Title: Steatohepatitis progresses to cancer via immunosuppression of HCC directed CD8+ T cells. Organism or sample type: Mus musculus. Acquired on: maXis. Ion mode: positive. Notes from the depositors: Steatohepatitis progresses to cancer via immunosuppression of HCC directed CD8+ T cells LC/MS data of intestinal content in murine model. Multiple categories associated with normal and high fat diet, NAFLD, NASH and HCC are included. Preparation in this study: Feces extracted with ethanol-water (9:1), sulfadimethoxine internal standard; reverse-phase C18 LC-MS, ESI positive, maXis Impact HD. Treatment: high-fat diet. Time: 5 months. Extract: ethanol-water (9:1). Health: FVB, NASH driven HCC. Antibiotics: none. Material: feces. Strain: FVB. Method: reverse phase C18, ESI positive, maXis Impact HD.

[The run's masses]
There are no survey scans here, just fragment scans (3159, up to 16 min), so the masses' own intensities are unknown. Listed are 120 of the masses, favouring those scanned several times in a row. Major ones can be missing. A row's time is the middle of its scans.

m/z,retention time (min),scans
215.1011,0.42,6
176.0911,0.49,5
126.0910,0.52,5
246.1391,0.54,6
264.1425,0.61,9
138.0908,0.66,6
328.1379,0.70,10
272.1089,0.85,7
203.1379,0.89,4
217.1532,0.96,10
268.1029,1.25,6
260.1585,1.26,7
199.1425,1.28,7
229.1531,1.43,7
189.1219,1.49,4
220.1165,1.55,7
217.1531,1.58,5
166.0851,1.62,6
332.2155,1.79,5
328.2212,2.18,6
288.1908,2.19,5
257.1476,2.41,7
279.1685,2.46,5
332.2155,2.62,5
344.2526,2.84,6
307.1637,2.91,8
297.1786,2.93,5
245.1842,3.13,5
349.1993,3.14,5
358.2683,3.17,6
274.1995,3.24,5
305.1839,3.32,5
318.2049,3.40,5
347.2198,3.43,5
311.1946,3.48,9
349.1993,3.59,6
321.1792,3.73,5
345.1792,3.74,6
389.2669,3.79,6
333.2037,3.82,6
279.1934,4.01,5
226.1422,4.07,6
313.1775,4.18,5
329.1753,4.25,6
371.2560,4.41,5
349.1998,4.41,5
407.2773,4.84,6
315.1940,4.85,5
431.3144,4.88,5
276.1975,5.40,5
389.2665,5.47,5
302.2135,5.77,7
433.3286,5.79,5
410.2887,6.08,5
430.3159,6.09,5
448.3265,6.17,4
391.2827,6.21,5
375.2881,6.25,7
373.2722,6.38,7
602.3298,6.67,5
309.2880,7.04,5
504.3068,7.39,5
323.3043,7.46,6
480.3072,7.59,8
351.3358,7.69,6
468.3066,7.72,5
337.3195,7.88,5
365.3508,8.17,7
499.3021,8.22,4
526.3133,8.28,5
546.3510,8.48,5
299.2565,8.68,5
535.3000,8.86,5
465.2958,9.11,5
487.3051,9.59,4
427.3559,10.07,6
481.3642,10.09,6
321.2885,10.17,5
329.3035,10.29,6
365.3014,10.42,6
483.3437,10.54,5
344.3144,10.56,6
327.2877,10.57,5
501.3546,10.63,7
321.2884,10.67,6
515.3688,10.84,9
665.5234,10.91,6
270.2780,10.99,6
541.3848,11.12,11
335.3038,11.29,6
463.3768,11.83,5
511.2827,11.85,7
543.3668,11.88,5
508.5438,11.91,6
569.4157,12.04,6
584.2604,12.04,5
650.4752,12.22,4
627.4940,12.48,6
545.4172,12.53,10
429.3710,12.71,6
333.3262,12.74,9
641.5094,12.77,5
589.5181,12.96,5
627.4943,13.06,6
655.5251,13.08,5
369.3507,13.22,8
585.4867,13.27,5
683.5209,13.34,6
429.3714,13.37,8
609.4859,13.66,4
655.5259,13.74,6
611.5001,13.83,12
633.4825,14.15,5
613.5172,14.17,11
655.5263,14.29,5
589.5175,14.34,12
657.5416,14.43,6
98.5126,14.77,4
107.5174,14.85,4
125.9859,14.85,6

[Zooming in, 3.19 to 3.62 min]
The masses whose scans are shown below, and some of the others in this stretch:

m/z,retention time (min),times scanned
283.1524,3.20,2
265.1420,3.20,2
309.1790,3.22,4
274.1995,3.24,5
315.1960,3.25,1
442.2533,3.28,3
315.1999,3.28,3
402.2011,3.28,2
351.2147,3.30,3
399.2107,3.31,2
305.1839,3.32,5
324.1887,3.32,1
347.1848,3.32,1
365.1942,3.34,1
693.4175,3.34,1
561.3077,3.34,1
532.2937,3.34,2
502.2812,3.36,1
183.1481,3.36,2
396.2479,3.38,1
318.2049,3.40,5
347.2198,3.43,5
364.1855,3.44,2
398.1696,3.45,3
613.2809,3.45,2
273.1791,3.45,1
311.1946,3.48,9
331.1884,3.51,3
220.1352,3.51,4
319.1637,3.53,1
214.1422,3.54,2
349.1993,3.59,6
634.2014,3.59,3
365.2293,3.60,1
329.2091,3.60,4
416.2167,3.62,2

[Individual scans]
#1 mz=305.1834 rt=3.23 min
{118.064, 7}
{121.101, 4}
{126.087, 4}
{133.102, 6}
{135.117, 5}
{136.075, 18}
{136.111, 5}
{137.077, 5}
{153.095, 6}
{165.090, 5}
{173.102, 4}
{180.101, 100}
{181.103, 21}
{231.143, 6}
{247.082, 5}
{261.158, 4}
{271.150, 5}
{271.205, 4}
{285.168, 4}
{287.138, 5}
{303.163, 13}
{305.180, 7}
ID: C17H25N2O3+; most likely C17H24N2O3 as [M+H]+. No structure assigned. A better scan would help confirm this. Estimated probability 0.78.
Peak assignments:
118.064 C8H8N+
121.101 C9H13+
135.117 C10H15+
136.075 C8H10NO+
136.111 C9H14N+
165.090 C10H13O2+
180.101 C10H14NO2+
261.158 C15H21N2O2+ loss of C2H4O

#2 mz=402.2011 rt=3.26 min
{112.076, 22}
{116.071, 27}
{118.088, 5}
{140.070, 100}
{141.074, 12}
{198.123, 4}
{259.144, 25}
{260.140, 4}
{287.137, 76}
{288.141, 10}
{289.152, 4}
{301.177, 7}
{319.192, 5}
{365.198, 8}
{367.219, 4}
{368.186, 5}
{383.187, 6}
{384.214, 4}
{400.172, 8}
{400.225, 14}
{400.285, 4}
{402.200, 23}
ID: C21H28N3O5+; most likely C21H27N3O5 as [M+H]+. No structure assigned. Estimated probability 0.94. Class: Polypeptides.
Peak assignments:
112.076 C6H10NO+
116.071 C5H10NO2+
140.070 C7H10NO2+
259.144 C15H19N2O2+
287.137 C16H19N2O3+
289.152 C16H21N2O3+
402.200 C21H28N3O5+ precursor
Structure candidates for C21H27N3O5 [M+H]+, most likely first:
23% CC(=O)N1CCCC1C(=O)NC(Cc1ccccc1)C(=O)N1CCCC1C(=O)O (in silico)
77% something else

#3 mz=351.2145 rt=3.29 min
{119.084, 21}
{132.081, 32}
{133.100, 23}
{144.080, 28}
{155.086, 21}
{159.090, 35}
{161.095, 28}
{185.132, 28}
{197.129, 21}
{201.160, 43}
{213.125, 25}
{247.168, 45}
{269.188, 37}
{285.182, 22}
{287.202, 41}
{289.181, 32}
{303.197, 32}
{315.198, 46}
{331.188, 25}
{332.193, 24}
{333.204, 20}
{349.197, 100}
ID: Neutral losses: H2O to 333.204. Low-mass fragments fit 155.086 C12H11+, 144.080 C10H10N+, 132.081 C9H10N+. No confident formula. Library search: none.

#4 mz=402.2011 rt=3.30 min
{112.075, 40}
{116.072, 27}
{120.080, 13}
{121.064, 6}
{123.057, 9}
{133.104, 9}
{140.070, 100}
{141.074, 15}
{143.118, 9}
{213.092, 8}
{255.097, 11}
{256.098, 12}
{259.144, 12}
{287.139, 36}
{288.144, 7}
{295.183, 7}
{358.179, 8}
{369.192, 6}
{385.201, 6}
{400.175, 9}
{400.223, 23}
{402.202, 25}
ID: Tentative composition C21H28N3O5+. Estimated probability 0.64.
Peak assignments:
112.075 C6H10NO+
120.080 C8H10N+
121.064 C8H9O+
140.070 C7H10NO2+
143.118 C7H15N2O+
255.097 C11H15N2O5+
259.144 C15H19N2O2+
287.139 C16H19N2O3+
402.202 C21H28N3O5+ precursor
Structure candidates for C21H27N3O5 [M+H]+, most likely first:
11% CC(=O)N1CCCC1C(=O)NC(Cc1ccccc1)C(=O)N1CCCC1C(=O)O (in silico)
89% something else

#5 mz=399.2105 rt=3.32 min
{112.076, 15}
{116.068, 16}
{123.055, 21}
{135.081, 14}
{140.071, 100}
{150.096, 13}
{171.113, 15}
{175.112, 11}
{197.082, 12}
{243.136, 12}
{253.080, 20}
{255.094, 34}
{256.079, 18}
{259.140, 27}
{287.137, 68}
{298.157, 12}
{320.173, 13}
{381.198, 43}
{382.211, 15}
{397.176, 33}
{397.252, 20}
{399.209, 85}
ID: Low-mass fragments fit 140.071 C7H10NO2+. No confident formula. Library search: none.

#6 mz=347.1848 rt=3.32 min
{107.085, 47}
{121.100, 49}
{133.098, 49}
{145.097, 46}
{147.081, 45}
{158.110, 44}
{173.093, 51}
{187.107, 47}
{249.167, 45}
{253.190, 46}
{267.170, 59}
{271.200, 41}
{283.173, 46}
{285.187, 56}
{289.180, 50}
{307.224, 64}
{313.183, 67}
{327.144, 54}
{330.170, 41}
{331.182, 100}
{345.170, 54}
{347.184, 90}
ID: Tentative composition C20H27O5+. Much of the strong signal is not assigned to this ion.

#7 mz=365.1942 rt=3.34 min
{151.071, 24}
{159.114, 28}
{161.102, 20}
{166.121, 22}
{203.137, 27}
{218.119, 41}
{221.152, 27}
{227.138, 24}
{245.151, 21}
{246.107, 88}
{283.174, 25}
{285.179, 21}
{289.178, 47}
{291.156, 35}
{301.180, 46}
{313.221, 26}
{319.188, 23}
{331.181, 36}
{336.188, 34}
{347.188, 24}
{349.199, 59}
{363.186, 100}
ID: Neutral losses: CH2O2 to 319.188, CH2O2 + H2O to 301.180. No confident formula. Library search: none.

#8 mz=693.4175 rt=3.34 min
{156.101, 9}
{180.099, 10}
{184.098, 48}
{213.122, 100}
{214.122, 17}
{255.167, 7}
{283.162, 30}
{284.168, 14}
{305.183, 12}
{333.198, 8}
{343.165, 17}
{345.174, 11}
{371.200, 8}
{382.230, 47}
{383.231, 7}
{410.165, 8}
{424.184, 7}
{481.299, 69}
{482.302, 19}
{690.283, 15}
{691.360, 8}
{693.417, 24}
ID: No confident formula. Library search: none.

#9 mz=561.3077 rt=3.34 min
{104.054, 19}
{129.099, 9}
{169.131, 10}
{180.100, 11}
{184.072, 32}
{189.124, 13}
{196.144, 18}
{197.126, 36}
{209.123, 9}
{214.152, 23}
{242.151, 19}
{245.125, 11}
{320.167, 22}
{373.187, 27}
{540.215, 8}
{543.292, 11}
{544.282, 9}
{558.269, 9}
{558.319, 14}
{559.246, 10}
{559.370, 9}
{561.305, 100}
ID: Neutral losses: NH3 to 544.282. No confident formula. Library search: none.

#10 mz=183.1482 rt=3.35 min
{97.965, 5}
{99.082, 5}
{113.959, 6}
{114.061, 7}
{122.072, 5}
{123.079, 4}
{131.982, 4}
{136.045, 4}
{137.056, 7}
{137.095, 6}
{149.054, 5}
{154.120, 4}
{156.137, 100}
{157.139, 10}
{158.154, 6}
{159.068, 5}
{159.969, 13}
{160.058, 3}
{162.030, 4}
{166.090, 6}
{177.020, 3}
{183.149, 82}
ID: Tentative composition C10H19N2O+. Estimated probability 0.60.
Peak assignments:
123.079 C8H11O+ loss of C2H8N2
137.095 C9H13O+ loss of CH6N2
156.137 C9H18NO+ loss of HCN
183.149 C10H19N2O+ precursor

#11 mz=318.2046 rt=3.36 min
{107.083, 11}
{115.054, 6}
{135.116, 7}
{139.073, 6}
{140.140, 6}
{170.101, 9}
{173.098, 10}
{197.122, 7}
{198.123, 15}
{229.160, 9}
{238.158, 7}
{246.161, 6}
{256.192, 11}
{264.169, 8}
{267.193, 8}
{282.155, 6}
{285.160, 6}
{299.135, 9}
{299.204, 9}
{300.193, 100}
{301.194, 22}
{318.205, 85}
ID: Tentative composition C19H28NO3+. Estimated probability 0.83.
Peak assignments:
115.054 C9H7+
135.116 C10H15+
238.158 C17H20N+
300.193 C19H26NO2+ loss of H2O
318.205 C19H28NO3+ precursor

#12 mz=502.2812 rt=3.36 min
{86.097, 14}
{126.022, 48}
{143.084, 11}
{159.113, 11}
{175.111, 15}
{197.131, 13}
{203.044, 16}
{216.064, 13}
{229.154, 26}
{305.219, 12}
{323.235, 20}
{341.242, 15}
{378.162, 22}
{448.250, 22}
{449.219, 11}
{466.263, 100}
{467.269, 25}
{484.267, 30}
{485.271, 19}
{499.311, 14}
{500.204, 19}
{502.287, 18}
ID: Tentative composition C25H44NO7S+. Estimated probability 0.83. Class: Steroids and steroid derivatives.
Peak assignments:
86.097 C5H12N+
126.022 C2H8NO3S+
143.084 C11H11+
175.111 C12H15O+
197.131 C15H17+
216.064 C12H10NO3+
323.235 C23H31O+
448.250 C25H38NO4S+ loss of 3 H2O
466.263 C25H40NO5S+ loss of 2 H2O
484.267 C25H42NO6S+ loss of H2O
502.287 C25H44NO7S+ precursor
Structure candidates for C25H43NO7S [M+H]+, most likely first:
8% CC12CCC(O)CC1CC(O)C1C2CC(O)C2(C)C(CCCC(=O)NCCS(=O)(=O)O)CCC12
7% CC(CC(=O)NCCS(=O)(=O)O)C1CCC2C3C(O)CC4CC(O)CCC4(C)C3CC(O)C12C
85% something else

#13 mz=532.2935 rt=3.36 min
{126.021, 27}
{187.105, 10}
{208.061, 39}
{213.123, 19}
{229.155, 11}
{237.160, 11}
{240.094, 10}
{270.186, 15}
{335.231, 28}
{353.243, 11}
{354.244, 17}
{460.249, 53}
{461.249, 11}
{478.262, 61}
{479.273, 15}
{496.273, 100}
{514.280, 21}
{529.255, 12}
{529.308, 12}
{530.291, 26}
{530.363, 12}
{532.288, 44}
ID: C26H46NO8S+; most likely C26H45NO8S as [M+H]+. No structure assigned. Estimated probability 0.87. Class: Steroids and steroid derivatives. A better scan would help confirm this.
Peak assignments:
126.021 C2H8NO3S+
208.061 C10H10NO4+
460.249 C26H38NO4S+
478.262 C26H40NO5S+ loss of 3 H2O
496.273 C26H42NO6S+ loss of 2 H2O
514.280 C26H44NO7S+ loss of H2O
532.288 C26H46NO8S+ precursor

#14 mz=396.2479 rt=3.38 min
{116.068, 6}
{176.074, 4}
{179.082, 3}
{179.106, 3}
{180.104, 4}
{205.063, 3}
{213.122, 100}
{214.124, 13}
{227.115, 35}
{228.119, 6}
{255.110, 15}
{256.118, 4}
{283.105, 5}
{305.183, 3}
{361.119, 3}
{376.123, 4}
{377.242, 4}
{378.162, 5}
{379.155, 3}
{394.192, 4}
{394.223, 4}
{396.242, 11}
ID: C20H34N3O5+; most likely C20H33N3O5 as [M+H]+. No structure assigned. Estimated probability 0.90.
Peak assignments:
213.122 C10H17N2O3+
Structure candidates for C20H33N3O5 [M+H]+, most likely first:
16% CCCC(=O)NC(C(=O)N1CCCC1C(=O)N1CCCC1C(=O)O)C(C)CC (in silico)
84% something else

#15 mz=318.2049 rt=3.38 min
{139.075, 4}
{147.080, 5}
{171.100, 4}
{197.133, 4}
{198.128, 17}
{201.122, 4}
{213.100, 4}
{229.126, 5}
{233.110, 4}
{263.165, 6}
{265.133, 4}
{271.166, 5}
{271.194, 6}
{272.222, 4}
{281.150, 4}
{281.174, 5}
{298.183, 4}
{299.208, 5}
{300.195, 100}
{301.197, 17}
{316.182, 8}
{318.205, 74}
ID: Composition C19H28NO3+; not identified further. Estimated probability 0.98.
Peak assignments:
147.080 C10H11O+
197.133 C15H17+
198.128 C14H16N+
263.165 C16H23O3+ loss of C3H5N
300.195 C19H26NO2+ loss of H2O
318.205 C19H28NO3+ precursor

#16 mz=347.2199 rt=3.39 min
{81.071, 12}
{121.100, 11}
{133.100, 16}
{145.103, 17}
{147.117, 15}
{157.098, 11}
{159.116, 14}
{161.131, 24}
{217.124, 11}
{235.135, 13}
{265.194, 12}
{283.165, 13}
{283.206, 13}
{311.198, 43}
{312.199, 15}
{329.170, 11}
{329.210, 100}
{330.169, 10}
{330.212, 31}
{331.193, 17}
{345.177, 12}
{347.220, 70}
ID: Composition C21H31O4+; not identified further. Estimated probability 1.00.
Peak assignments:
121.100 C9H13+
133.100 C10H13+
147.117 C11H15+
159.116 C12H15+
161.131 C12H17+
265.194 C20H25+
283.206 C20H27O+ loss of CH2O2 + H2O
311.198 C21H27O2+ loss of 2 H2O
329.210 C21H29O3+ loss of H2O
347.220 C21H31O4+ precursor
Structure candidates, most likely first:
23% CC12CCC(O)CC1=CCC1C2CCC2(C)C1CC1OC12C(=O)CO as [M+H]+
10% CC12CCC(O)CC1=CCC1C2CCC2(C)C3C4COC12OC3CO4 as [M+H]+
4% 3a,11b,21-Trihydroxy-20-oxo-5b-pregnan-18-al, CC12CCC(O)CC1CCC1C2C(O)CC2(C=O)C(C(=O)CO)CCC12 as [M+H-H2O]+
63% something else

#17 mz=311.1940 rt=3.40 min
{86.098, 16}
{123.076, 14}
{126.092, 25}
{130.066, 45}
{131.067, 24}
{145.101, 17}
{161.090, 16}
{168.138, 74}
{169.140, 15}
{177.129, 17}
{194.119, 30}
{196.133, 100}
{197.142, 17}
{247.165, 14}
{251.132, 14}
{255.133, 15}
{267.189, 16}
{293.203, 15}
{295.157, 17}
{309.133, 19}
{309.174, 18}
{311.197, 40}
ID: Tentative composition C16H27N2O4+. A better scan would help confirm this.

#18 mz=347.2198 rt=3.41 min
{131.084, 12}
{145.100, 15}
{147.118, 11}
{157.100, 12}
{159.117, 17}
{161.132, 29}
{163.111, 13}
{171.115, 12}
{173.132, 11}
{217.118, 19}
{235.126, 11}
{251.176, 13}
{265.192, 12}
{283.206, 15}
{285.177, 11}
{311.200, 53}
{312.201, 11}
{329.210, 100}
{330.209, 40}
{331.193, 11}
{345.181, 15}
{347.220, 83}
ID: Composition C21H31O4+; not identified further. Estimated probability 1.00.
Peak assignments:
131.084 C10H11+
145.100 C11H13+
157.100 C12H13+
159.117 C12H15+
161.132 C12H17+
163.111 C11H15O+
171.115 C13H15+
173.132 C13H17+
283.206 C20H27O+ loss of CH2O2 + H2O
311.200 C21H27O2+ loss of 2 H2O
329.210 C21H29O3+ loss of H2O
347.220 C21H31O4+ precursor
Structure candidates, most likely first:
23% CC12CCC(O)CC1=CCC1C2CCC2(C)C1CC1OC12C(=O)CO as [M+H]+
10% CC12CCC(O)CC1=CCC1C2CCC2(C)C3C4COC12OC3CO4 as [M+H]+
4% 3a,11b,21-Trihydroxy-20-oxo-5b-pregnan-18-al, CC12CCC(O)CC1CCC1C2C(O)CC2(C=O)C(C(=O)CO)CCC12 as [M+H-H2O]+
63% something else

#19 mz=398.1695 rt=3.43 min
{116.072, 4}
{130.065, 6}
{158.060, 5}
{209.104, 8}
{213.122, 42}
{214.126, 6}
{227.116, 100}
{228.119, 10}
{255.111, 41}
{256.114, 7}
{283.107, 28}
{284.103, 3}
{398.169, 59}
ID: C21H24N3O5+; most likely C21H23N3O5 as [M+H]+. No structure assigned. Estimated probability 0.84.
Peak assignments:
130.065 C9H8N+
158.060 C10H8NO+
213.122 C10H17N2O3+
227.116 C14H15N2O+
255.111 C15H15N2O2+
283.107 C16H15N2O3+
398.169 C21H24N3O5+ precursor
Structure candidates for C21H23N3O5 [M+H]+, most likely first:
21% O=C(Cc1c[nH]c2ccccc12)C(=O)N1CCCC1C(=O)N1CCCC1C(=O)O (in silico)
79% something else

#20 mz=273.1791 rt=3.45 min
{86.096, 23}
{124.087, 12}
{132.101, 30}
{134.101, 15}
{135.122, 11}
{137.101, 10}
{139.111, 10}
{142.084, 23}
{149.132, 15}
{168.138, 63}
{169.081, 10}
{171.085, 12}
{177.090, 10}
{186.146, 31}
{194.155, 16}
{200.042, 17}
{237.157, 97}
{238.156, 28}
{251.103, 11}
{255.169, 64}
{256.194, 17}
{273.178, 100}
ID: Tentative composition C13H25N2O4+. A better scan would help confirm this. Estimated probability 0.70.
Peak assignments:
86.096 C5H12N+
132.101 C6H14NO2+
139.111 C9H15O+
149.132 C11H17+
168.138 C10H18NO+
177.090 C11H13O2+
237.157 C13H21N2O2+ loss of 2 H2O
255.169 C13H23N2O3+ loss of H2O
273.178 C13H25N2O4+ precursor

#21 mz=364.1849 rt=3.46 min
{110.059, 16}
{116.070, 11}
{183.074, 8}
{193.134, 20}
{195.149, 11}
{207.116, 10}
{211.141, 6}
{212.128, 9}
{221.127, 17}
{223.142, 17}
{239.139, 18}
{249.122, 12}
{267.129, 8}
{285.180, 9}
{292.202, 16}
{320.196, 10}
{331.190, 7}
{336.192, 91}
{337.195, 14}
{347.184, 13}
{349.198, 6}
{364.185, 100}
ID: Tentative composition C18H26N3O5+. A better scan would help confirm this. Estimated probability 0.88.
Peak assignments:
110.059 C6H8NO+
116.070 C5H10NO2+
193.134 C11H17N2O+
195.149 C11H19N2O+
207.116 C16H15+
212.128 C11H18NO3+
221.127 C12H17N2O2+
223.142 C12H19N2O2+
239.139 C12H19N2O3+
249.122 C13H17N2O3+
292.202 C16H26N3O2+ loss of C2O3
320.196 C17H26N3O3+ loss of CO2
336.192 C17H26N3O4+ loss of CO
364.185 C18H26N3O5+ precursor

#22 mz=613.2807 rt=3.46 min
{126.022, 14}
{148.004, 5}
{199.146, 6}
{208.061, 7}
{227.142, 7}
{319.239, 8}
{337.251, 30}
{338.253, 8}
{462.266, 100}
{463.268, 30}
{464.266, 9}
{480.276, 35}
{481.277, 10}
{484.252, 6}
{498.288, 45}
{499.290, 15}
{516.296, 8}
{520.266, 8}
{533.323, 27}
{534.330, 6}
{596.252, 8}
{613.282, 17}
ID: [M+NH4]+ of C26H45NO10S2; a weak lead is 3-Sulfocholyltaurine, CC(CCC(=O)NCCS(=O)(=O)O)C1CCC2C3C(O)CC4CC(OS(=O)(=O)O)CCC4(C)C3CC(O)C12C or something close to it. Estimated probability 0.51.
Peak assignments:
126.022 C2H8NO3S+
199.146 C15H19+
227.142 C16H19O+
498.288 C23H48NO6S2+
516.296 C26H46NO7S+ loss of H3NO3S
533.323 C26H49N2O7S+ loss of SO3
596.252 C26H46NO10S2+ loss of NH3
613.282 C26H49N2O10S2+ precursor
Structure candidates for C26H45NO10S2 [M+NH4]+, most likely first:
24% 3-Sulfocholyltaurine, CC(CCC(=O)NCCS(=O)(=O)O)C1CCC2C3C(O)CC4CC(OS(=O)(=O)O)CCC4(C)C3CC(O)C12C
10% CC(CCC(=O)NCCS(=O)(=O)O)C1CCC2C3C(OS(=O)(=O)O)CC4CC(O)CCC4(C)C3CC(O)C12C
4% CC(CCC(=O)NCCS(=O)(=O)O)C1CCC2C3C(OS(=O)(=O)O)C(O)C4CC(O)CCC4(C)C3CCC12C
62% something else

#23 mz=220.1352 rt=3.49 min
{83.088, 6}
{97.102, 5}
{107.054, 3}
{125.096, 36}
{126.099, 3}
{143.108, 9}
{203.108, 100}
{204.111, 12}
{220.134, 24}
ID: Tentative composition C10H22NO2S+. The call may need more than this one scan. Estimated probability 0.79.
Peak assignments:
97.102 C7H13+
125.096 C8H13O+
203.108 C10H19O2S+ loss of NH3
220.134 C10H22NO2S+ precursor

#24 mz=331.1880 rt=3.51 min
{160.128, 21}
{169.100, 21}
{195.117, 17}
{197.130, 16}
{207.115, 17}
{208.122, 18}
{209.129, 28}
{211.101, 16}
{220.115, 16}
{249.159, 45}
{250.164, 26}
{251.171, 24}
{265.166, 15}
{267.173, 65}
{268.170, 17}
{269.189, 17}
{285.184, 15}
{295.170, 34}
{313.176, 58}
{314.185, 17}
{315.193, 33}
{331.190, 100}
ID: C20H27O4+; most likely C20H26O4 as [M+H]+. No structure assigned.

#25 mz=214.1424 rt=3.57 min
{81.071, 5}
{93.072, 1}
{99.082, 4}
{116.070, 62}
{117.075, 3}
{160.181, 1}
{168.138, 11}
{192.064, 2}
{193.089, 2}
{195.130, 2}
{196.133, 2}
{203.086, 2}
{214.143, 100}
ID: C11H20NO3+; most likely C11H19NO3 as [M+H]+. No structure assigned. A better scan would help confirm this. Estimated probability 0.93.
Peak assignments:
116.070 C5H10NO2+ loss of C6H10O
168.138 C10H18NO+ loss of CH2O2
214.143 C11H20NO3+ precursor

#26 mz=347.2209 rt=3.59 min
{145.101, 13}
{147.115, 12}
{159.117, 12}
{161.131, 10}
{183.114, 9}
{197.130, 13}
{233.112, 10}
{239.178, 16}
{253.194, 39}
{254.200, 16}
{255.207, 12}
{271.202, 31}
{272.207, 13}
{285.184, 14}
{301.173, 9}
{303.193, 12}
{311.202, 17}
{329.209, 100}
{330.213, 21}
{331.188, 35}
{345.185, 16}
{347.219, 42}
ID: Composition C21H31O4+; not identified further. Estimated probability 1.00.
Peak assignments:
145.101 C11H13+
159.117 C12H15+
161.131 C12H17+
197.130 C15H17+
239.178 C18H23+
253.194 C19H25+ loss of C2H6O4
271.202 C19H27O+ loss of C2H4O3
285.184 C19H25O2+ loss of C2H6O2
303.193 C19H27O3+ loss of C2H4O
329.209 C21H29O3+ loss of H2O
331.188 C20H27O4+ loss of CH4
347.219 C21H31O4+ precursor

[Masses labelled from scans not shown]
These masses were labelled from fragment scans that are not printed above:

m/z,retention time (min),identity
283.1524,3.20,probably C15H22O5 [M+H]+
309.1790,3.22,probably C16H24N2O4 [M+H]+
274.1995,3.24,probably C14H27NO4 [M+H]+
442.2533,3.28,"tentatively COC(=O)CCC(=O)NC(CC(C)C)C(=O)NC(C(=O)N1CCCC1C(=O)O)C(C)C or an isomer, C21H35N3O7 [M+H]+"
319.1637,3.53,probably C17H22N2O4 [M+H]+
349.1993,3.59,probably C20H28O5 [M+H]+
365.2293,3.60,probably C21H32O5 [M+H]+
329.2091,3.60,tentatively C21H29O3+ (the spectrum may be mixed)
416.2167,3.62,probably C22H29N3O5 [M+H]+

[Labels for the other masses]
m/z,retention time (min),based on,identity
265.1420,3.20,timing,probably [M+H-H2O]+ of the molecule that gives 283.1524 (C15H22O5)
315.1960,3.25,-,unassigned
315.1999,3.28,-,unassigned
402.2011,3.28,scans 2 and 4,probably C21H27N3O5 [M+H]+
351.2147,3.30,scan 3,unassigned
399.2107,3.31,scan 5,unassigned
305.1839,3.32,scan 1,probably C17H24N2O3 [M+H]+
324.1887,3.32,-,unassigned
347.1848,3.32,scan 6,tentatively C20H27O5+ (the spectrum may be mixed)
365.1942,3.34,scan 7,unassigned
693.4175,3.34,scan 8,unassigned
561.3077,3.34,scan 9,unassigned
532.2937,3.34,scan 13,probably C26H45NO8S [M+H]+
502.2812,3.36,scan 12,tentatively C25H44NO7S+
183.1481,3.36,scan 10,tentatively C10H19N2O+
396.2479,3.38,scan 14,probably C20H33N3O5 [M+H]+
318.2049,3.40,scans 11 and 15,tentatively C19H28NO3+
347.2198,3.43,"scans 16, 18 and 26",C21H31O4+
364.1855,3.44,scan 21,tentatively C18H26N3O5+
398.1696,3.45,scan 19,probably C21H23N3O5 [M+H]+
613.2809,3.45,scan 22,"tentatively 3-Sulfocholyltaurine or an isomer, C26H45NO10S2 [M+NH4]+"
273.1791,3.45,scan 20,tentatively C13H25N2O4+
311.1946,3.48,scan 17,tentatively C16H27N2O4+
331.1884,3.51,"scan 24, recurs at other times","probably C20H26O4 [M+H]+ (perhaps background, or a peak's tail)"
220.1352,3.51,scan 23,tentatively C10H22NO2S+
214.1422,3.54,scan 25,probably C11H19NO3 [M+H]+
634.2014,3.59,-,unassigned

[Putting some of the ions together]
- At 3.20 min, 2 masses probably come from one molecule, C15H22O5: 283.1524 [M+H]+ and 265.1420 [M+H-H2O]+.